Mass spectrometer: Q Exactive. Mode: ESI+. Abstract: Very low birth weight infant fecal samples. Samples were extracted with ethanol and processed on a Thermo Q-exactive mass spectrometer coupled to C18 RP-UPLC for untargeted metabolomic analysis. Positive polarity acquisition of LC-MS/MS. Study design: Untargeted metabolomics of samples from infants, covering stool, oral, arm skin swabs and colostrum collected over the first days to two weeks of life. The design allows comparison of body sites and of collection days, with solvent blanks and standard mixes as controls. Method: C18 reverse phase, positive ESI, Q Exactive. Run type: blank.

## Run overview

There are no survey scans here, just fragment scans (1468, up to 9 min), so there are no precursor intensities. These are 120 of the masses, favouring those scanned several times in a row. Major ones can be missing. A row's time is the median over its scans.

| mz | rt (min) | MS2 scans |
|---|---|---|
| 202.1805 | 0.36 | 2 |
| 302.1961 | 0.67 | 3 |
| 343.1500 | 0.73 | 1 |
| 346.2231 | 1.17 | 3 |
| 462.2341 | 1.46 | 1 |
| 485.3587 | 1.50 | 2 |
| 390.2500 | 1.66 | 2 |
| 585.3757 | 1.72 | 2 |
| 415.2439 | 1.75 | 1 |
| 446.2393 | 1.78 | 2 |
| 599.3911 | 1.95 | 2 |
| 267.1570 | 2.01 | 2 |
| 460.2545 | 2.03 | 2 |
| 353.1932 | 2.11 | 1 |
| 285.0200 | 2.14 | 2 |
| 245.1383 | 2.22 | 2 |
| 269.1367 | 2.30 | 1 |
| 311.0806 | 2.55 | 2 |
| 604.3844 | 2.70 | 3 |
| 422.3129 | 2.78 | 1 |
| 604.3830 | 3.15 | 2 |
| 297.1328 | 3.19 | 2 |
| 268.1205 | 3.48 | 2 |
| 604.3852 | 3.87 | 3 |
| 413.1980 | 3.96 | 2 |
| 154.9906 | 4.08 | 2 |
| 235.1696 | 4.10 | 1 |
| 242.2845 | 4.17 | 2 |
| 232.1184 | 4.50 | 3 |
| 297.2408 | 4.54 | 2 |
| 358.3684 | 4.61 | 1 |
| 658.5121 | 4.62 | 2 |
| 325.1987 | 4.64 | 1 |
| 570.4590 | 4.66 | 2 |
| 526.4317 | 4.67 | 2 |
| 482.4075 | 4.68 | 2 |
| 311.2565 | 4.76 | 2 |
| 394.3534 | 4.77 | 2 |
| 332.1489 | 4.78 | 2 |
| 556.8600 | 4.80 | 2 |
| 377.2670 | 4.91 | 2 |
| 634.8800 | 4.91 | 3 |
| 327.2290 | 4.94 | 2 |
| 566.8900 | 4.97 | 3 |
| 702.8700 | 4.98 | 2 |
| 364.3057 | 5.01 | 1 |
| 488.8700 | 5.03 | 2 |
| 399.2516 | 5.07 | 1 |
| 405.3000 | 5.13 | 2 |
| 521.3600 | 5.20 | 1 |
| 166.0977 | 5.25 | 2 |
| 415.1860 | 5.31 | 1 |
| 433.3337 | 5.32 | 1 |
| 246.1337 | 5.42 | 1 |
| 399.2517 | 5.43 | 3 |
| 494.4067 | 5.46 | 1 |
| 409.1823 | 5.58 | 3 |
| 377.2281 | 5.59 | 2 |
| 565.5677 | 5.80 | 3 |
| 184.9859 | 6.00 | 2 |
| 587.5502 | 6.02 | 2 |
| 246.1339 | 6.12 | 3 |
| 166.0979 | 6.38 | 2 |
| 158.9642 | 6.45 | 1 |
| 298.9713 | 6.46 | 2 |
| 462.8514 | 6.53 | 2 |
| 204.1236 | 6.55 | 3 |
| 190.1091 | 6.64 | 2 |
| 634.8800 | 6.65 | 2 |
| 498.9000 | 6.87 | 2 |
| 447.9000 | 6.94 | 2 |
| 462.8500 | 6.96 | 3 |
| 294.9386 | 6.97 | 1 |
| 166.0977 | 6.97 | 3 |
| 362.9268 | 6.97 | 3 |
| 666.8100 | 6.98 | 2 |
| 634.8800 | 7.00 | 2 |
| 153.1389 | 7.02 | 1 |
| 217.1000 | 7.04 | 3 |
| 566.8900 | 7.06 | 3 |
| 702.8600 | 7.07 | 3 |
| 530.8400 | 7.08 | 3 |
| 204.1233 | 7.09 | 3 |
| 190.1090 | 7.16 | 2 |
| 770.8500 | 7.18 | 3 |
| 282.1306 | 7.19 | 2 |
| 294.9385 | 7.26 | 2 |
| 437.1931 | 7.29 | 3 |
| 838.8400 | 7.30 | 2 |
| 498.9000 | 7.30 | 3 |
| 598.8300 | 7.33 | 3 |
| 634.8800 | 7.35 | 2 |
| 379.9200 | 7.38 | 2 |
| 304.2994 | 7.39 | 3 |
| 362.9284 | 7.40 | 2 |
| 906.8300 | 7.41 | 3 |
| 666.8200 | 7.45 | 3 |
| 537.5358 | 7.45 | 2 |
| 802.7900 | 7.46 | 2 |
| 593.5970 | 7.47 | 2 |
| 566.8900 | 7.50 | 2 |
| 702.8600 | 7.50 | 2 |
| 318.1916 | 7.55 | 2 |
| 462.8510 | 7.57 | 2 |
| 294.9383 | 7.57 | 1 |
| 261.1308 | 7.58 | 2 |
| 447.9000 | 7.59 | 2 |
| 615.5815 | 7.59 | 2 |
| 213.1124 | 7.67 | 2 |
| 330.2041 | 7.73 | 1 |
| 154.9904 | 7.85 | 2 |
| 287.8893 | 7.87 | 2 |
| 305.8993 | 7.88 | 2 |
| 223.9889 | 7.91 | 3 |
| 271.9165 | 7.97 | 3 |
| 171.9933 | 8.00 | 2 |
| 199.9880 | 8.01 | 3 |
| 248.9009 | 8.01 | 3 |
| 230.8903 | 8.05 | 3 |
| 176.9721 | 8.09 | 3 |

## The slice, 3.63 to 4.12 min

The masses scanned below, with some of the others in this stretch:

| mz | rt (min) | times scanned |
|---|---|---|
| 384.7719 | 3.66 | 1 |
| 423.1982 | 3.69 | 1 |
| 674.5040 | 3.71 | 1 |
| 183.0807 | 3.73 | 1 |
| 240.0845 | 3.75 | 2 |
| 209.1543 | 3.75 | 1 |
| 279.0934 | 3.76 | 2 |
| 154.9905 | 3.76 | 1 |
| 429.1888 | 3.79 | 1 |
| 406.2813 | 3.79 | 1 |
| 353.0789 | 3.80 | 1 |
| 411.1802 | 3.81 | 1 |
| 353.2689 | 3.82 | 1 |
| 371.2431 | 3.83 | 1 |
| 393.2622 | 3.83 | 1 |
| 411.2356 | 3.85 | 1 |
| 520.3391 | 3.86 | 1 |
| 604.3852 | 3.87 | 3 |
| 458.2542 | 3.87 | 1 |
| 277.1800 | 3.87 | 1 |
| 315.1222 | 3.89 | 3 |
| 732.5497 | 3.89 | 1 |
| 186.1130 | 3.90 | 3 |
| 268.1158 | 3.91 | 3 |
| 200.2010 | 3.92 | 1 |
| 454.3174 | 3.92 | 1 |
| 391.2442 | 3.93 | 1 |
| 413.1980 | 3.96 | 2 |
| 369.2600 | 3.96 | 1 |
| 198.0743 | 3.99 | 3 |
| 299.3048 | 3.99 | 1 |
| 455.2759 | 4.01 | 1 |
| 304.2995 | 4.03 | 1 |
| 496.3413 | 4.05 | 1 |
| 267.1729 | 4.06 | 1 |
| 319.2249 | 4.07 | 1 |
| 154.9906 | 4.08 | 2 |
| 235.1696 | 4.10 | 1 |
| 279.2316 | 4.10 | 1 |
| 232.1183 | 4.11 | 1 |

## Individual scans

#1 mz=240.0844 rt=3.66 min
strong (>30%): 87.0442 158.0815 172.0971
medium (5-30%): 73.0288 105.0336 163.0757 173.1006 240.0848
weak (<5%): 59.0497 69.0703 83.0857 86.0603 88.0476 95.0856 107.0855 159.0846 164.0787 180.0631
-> Ion C9H15NNaO5+, likely [M+Na]+ of C9H15NO5; structure open. Another ion of the same compound would help confirm this. (p = 0.77).
Peak assignments: 240.0848 = C9H15NNaO5+ (precursor); 180.0631 = C7H11NNaO3+; 172.0971 = C8H14NO3+; 158.0815 = C7H12NO3+; 105.0336 = C7H5O+; 87.0442 = C4H7O2+; 86.0603 = C4H8NO+; 73.0288 = C3H5O2+

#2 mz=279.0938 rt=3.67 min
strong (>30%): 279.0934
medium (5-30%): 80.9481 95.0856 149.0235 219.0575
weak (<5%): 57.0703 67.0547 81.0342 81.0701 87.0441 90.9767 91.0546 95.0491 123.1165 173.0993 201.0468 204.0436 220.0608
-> The ion is C18H16OP+.

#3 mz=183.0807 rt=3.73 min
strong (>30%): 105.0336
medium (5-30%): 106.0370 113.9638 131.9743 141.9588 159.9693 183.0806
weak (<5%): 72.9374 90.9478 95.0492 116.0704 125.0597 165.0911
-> Best structure, with high confidence: Benzophenone, O=C(c1ccccc1)c1ccccc1 (C13H10O, [M+H]+). (p = 0.94). Likely class: Benzene and substituted derivatives.
Ranked candidates for C13H10O [M+H]+: Benzophenone, O=C(c1ccccc1)c1ccccc1, p=0.94; other, p=0.06
Peak assignments: 183.0806 = C13H11O+ (precursor); 105.0336 = C7H5O+ benzoyl

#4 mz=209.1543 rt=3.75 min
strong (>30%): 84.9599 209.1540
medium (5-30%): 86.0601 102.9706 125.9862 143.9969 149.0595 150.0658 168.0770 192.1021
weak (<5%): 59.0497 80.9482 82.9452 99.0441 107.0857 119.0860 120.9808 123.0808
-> Tentative composition C13H21O2+. A better scan would help confirm this.

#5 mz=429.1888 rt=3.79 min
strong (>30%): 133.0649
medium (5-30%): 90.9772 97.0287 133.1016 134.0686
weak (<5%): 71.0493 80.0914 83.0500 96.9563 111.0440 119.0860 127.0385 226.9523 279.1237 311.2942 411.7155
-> Tentative composition C24H29O7+. (p = 0.88).
Peak assignments: 133.1016 = C10H13+; 133.0649 = C9H9O+; 97.0287 = C5H5O2+

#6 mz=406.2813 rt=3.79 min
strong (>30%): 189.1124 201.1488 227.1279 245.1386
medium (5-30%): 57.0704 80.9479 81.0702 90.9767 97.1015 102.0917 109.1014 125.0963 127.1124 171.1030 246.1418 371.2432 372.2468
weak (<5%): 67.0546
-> Tentative composition C20H40NO7+.
Peak assignments: 371.2432 = C20H35O6+; 245.1386 = C12H21O5+; 201.1488 = C11H21O3+; 189.1124 = C9H17O4+; 127.1124 = C8H15O+; 125.0963 = C8H13O+; 109.1014 = C8H13+; 97.1015 = C7H13+; 81.0702 = C6H9+; 67.0546 = C5H7+; 57.0704 = C4H9+

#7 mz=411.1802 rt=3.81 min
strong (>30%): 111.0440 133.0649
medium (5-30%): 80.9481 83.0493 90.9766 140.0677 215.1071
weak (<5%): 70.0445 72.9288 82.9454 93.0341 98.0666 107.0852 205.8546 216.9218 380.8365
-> Tentative composition C24H27O6+. Another ion of the same compound would help confirm this. (p = 0.83).
Peak assignments: 215.1071 = C14H15O2+; 133.0649 = C9H9O+; 111.0440 = C6H7O2+; 107.0852 = C8H11+; 93.0341 = C6H5O+; 83.0493 = C5H7O+

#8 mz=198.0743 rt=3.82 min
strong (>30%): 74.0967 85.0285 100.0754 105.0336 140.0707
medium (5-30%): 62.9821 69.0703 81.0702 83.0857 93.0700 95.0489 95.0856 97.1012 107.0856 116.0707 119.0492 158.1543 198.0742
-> Low-mass fragments fit 116.0707 C5H10NO2+, 95.0856 C7H11+, 93.0700 C7H9+, 85.0285 C4H5O2+, 83.0857 C6H11+, 74.0967 C4H12N+, 69.0703 C5H9+. No formula scored well. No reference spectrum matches.

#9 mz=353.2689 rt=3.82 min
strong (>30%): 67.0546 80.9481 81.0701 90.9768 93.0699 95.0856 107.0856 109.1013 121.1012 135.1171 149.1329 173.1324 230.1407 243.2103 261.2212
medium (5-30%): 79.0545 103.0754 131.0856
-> Tentatively the lipid MG 18:3 (C21H36O4, [M+H]+). (p = 0.56).
Peak assignments: 261.2212 = C18H29O+; 243.2103 = C18H27+; 173.1324 = C13H17+; 149.1329 = C11H17+; 135.1171 = C10H15+; 131.0856 = C10H11+; 121.1012 = C9H13+; 109.1013 = C8H13+; 107.0856 = C8H11+; 103.0754 = C5H11O2+; 95.0856 = C7H11+; 93.0699 = C7H9+; 81.0701 = C6H9+; 79.0545 = C6H7+; 67.0546 = C5H7+

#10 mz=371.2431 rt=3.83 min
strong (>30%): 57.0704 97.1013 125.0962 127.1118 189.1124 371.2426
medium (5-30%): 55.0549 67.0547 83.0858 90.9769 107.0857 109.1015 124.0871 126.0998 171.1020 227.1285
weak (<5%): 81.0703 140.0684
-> Tentative composition C20H35O6+. (p = 0.88).
Peak assignments: 371.2426 = C20H35O6+ (precursor); 227.1285 = C12H19O4+; 189.1124 = C9H17O4+; 171.1020 = C9H15O3+; 127.1118 = C8H15O+; 125.0962 = C8H13O+; 109.1015 = C8H13+; 107.0857 = C8H11+; 97.1013 = C7H13+; 83.0858 = C6H11+; 81.0703 = C6H9+; 67.0547 = C5H7+; 57.0704 = C4H9+; 55.0549 = C4H7+

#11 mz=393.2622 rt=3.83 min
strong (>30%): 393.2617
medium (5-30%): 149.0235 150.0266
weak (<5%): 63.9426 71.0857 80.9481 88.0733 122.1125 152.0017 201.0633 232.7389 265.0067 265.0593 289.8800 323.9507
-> Tentative composition C21H38NaO5+. A better scan would help confirm this.

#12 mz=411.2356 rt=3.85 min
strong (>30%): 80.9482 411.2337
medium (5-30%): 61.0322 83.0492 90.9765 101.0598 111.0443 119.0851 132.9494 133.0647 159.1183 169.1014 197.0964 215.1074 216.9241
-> Ion C20H36NaO7+, likely [M+Na]+ of C20H36O7; structure open. A better scan would help confirm this. (p = 0.75).
Peak assignments: 411.2337 = C20H36NaO7+ (precursor); 215.1074 = C14H15O2+; 197.0964 = C14H13O+; 169.1014 = C13H13+; 133.0647 = C9H9O+; 119.0851 = C9H11+; 111.0443 = C6H7O2+; 101.0598 = C5H9O2+; 83.0492 = C5H7O+

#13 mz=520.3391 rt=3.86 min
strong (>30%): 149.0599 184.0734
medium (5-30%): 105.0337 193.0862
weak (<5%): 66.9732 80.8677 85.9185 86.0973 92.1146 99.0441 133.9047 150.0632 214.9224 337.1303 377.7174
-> Ion C26H51NO7P+, likely [M+H]+ of C26H50NO7P; structure open. (p = 0.88). Likely class: Glycerophospholipids.
Peak assignments: 193.0862 = C11H13O3+; 184.0734 = C5H15NO4P+; 149.0599 = C9H9O2+; 105.0337 = C7H5O+

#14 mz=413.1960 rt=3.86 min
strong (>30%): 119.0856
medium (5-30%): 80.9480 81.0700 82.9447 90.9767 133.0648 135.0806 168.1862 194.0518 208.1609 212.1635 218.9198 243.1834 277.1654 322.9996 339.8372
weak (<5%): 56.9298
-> Low-mass fragments fit 119.0856 C9H11+, 81.0700 C6H9+. No formula scored well. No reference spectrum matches.

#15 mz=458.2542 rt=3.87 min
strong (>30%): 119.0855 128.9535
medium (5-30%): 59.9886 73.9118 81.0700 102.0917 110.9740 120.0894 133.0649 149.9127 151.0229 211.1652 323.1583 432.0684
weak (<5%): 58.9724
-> Low-mass fragments fit 119.0855 C9H11+, 102.0917 C5H12NO+, 81.0700 C6H9+. No formula scored well. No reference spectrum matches.

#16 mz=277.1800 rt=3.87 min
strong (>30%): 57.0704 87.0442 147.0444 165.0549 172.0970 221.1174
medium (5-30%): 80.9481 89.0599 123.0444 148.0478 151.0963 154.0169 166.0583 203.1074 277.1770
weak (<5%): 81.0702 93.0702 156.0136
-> Ion C17H25O3+, likely [M+H]+ of C17H24O3; structure open. (p = 0.99). Likely class: Cinnamic acids and derivatives.
Ranked candidates for C17H24O3 [M+H]+: 3,5-Di-tert-butyl-4-hydroxycinnamic acid, (E)-, CC(C)(C)c1cc(C=CC(=O)O)cc(C(C)(C)C)c1O, p=0.43; other, p=0.57
Peak assignments: 277.1770 = C17H25O3+ (precursor); 221.1174 = C13H17O3+; 203.1074 = C13H15O2+; 165.0549 = C9H9O3+; 147.0444 = C9H7O2+; 123.0444 = C7H7O2+; 93.0702 = C7H9+; 87.0442 = C4H7O2+; 81.0702 = C6H9+; 57.0704 = C4H9+

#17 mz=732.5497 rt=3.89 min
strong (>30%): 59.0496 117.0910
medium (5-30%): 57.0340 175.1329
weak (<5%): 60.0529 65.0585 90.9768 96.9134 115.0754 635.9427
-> Best structure, with high confidence: PPG (12), CC(O)COC(C)COC(C)COC(C)COC(C)COC(C)COC(C)COC(C)COC(C)COC(C)COC(C)COC(C)CO (C36H74O13, [M+NH4]+). (p = 0.95). Likely class: Organooxygen compounds.
Ranked candidates for C36H74O13 [M+NH4]+: PPG (12), CC(O)COC(C)COC(C)COC(C)COC(C)COC(C)COC(C)COC(C)COC(C)COC(C)COC(C)COC(C)CO, p=0.95; other, p=0.05
Peak assignments: 175.1329 = C9H19O3+; 117.0910 = C6H13O2+; 59.0496 = C3H7O+; 57.0340 = C3H5O+

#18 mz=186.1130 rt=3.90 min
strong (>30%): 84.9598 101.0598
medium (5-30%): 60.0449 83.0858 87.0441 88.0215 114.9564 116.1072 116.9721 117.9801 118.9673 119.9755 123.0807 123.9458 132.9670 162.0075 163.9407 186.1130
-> Ion C9H16NO3+, likely [M+H]+ of C9H15NO3; structure open. (p = 0.75).
Peak assignments: 186.1130 = C9H16NO3+ (precursor); 123.0807 = C8H11O+; 116.1072 = C6H14NO+; 101.0598 = C5H9O2+; 87.0441 = C4H7O2+; 83.0858 = C6H11+; 60.0449 = C2H6NO+

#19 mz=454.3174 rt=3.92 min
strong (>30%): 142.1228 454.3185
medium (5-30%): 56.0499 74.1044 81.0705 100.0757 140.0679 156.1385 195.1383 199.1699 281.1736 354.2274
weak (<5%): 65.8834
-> Ion C25H44NO6+, likely [M+H]+ of C25H43NO6; structure open. (p = 0.75).
Peak assignments: 454.3185 = C25H44NO6+ (precursor); 354.2274 = C19H32NO5+; 281.1736 = C16H25O4+; 199.1699 = C12H23O2+; 195.1383 = C12H19O2+; 156.1385 = C9H18NO+; 142.1228 = C8H16NO+; 100.0757 = C5H10NO+; 81.0705 = C6H9+; 56.0499 = C3H6N+

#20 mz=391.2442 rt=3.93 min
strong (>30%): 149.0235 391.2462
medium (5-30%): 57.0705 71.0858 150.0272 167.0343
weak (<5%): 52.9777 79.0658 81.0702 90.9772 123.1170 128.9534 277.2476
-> Ion C21H36NaO5+, likely [M+Na]+ of C21H36O5; structure open. A better scan would help confirm this. (p = 0.86).
Peak assignments: 391.2462 = C21H36NaO5+ (precursor); 167.0343 = C8H7O4+; 149.0235 = C8H5O3+; 71.0858 = C5H11+; 57.0705 = C4H9+

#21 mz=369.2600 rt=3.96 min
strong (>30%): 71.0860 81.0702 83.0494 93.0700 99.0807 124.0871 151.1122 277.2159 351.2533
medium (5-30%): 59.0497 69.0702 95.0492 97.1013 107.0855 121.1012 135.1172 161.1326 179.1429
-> Appears at about the same time as scan 20, and the two masses fit one molecule, C21H36O5, as [M+Na]+ there and [M+H]+ here. Going by this scan only: Tentative composition C19H38NaO5+. Another ion of the same compound would help confirm this. (p = 0.56).
Peak assignments: 277.2159 = C18H29O2+; 179.1429 = C12H19O+; 161.1326 = C12H17+; 151.1122 = C10H15O+; 135.1172 = C10H15+; 121.1012 = C9H13+; 107.0855 = C8H11+; 99.0807 = C6H11O+; 97.1013 = C7H13+; 95.0492 = C6H7O+; 93.0700 = C7H9+; 83.0494 = C5H7O+; 81.0702 = C6H9+; 71.0860 = C5H11+; 69.0702 = C5H9+; 59.0497 = C3H7O+

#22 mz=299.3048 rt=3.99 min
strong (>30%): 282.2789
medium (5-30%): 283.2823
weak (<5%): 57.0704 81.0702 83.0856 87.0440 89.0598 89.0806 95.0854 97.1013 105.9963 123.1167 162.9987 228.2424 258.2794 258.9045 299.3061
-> Tentatively N-(2-aminoethyl)hexadecanamide, CCCCCCCCCCCCCCCC(=O)NCCN or a related isomer (C18H38N2O, [M+H]+). (p = 0.58).
Peak assignments: 299.3061 = C18H39N2O+ (precursor); 282.2789 = C18H36NO+; 97.1013 = C7H13+

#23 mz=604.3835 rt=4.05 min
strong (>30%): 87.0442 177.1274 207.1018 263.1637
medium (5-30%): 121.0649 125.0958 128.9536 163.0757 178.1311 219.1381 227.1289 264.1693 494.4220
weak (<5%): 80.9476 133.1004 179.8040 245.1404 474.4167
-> [M+NH4]+ of C34H50O8, probably Cc1cc(CCC(=O)OCCOCCOCCOC(=O)CCc2cc(C)c(O)c(C(C)(C)C)c2)cc(C(C)(C)C)c1O. (p = 0.84). Likely class: Benzene and substituted derivatives.
Ranked candidates for C34H50O8 [M+NH4]+: Cc1cc(CCC(=O)OCCOCCOCCOC(=O)CCc2cc(C)c(O)c(C(C)(C)C)c2)cc(C(C)(C)C)c1O, p=0.84; other, p=0.16
Peak assignments: 263.1637 = C16H23O3+; 227.1289 = C12H19O4+; 219.1381 = C14H19O2+; 207.1018 = C12H15O3+; 177.1274 = C12H17O+; 163.0757 = C10H11O2+; 125.0958 = C8H13O+; 121.0649 = C8H9O+; 87.0442 = C4H7O2+

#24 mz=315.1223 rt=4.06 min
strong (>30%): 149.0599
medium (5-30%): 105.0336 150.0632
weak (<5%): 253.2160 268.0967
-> [M+H]+ of C18H18O5, probably Diethylene glycol dibenzoate, O=C(OCCOCCOC(=O)c1ccccc1)c1ccccc1. (p = 0.84).
Ranked candidates for C18H18O5 [M+H]+: Diethylene glycol dibenzoate, O=C(OCCOCCOC(=O)c1ccccc1)c1ccccc1, p=0.84; other, p=0.16
Peak assignments: 149.0599 = C9H9O2+; 105.0336 = C7H5O+ benzoyl

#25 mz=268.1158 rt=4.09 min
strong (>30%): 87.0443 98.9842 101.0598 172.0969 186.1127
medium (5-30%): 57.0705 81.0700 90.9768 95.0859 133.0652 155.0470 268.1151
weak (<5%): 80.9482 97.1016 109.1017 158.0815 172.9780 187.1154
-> Low-mass fragments fit 95.0859 C7H11+, 87.0443 C4H7O2+, 81.0700 C6H9+, 57.0705 C4H9+. No formula scored well. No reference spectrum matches.

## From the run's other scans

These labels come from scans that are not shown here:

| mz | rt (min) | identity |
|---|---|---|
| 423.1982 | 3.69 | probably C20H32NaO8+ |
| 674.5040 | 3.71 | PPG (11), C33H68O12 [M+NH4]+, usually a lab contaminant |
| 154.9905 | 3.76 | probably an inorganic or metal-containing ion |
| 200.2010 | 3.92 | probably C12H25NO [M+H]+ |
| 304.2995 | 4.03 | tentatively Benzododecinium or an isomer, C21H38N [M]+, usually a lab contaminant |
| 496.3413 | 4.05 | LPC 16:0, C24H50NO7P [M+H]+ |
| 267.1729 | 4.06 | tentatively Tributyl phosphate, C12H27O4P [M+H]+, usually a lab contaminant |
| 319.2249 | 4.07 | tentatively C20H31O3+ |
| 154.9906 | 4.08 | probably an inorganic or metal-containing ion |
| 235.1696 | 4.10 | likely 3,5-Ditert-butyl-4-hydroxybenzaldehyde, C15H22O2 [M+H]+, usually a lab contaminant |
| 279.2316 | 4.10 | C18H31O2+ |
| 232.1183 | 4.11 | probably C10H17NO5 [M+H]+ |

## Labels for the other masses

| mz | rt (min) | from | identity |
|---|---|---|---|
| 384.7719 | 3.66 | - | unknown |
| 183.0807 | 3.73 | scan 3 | Benzophenone, C13H10O [M+H]+, usually a lab contaminant |
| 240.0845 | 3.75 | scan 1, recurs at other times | probably C9H15NO5 [M+Na]+ (perhaps background, or a peak's tail) |
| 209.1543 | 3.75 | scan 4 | tentatively C13H21O2+ |
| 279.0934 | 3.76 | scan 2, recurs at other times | probably C18H16OP+ (perhaps background, or a peak's tail) |
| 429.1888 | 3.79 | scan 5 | tentatively C24H29O7+ |
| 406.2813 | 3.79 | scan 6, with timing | probably [M+NH4]+ of the molecule that gives 411.2356 (C20H36O7) |
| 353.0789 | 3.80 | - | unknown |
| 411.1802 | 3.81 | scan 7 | tentatively C24H27O6+ |
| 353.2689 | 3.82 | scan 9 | tentatively MG 18:3, C21H36O4 [M+H]+ |
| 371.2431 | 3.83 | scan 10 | tentatively C20H35O6+ |
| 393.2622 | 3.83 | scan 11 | tentatively C21H38NaO5+ |
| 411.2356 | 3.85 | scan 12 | probably C20H36O7 [M+Na]+ |
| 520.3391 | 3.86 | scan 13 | probably C26H50NO7P [M+H]+ |
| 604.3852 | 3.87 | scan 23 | likely Cc1cc(CCC(=O)OCCOCCOCCOC(=O)CCc2cc(C)c(O)c(C(C)(C)C)c2)cc(C(C)(C)C)c1O, C34H50O8 [M+NH4]+, usually a lab contaminant |
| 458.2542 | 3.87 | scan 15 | unknown |
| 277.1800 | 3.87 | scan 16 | probably C17H24O3 [M+H]+ |
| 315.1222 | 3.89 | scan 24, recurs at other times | likely Diethylene glycol dibenzoate, C18H18O5 [M+H]+, usually a lab contaminant (perhaps background, or a peak's tail) |
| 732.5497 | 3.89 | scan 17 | PPG (12), C36H74O13 [M+NH4]+, usually a lab contaminant |
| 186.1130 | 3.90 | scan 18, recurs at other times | probably C9H15NO3 [M+H]+ (perhaps background, or a peak's tail) |
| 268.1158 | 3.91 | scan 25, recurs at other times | unknown (perhaps background, or a peak's tail) |
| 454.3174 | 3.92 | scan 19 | probably C25H43NO6 [M+H]+ |
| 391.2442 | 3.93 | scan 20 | probably C21H36O5 [M+Na]+ |
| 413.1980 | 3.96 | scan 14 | unknown |
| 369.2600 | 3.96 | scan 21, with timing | tentatively C19H38NaO5+, though it may just be [M+H]+ of the molecule that gives 391.2442 (C21H36O5) |
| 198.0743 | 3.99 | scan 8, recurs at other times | unknown (perhaps background, or a peak's tail) |
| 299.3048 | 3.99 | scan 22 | tentatively N-(2-aminoethyl)hexadecanamide or an isomer, C18H38N2O [M+H]+, usually a lab contaminant |
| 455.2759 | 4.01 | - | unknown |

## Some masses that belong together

- At 3.85 min, 2 masses probably come from one molecule, C20H36O7: 411.2356 [M+Na]+ and 406.2813 [M+NH4]+.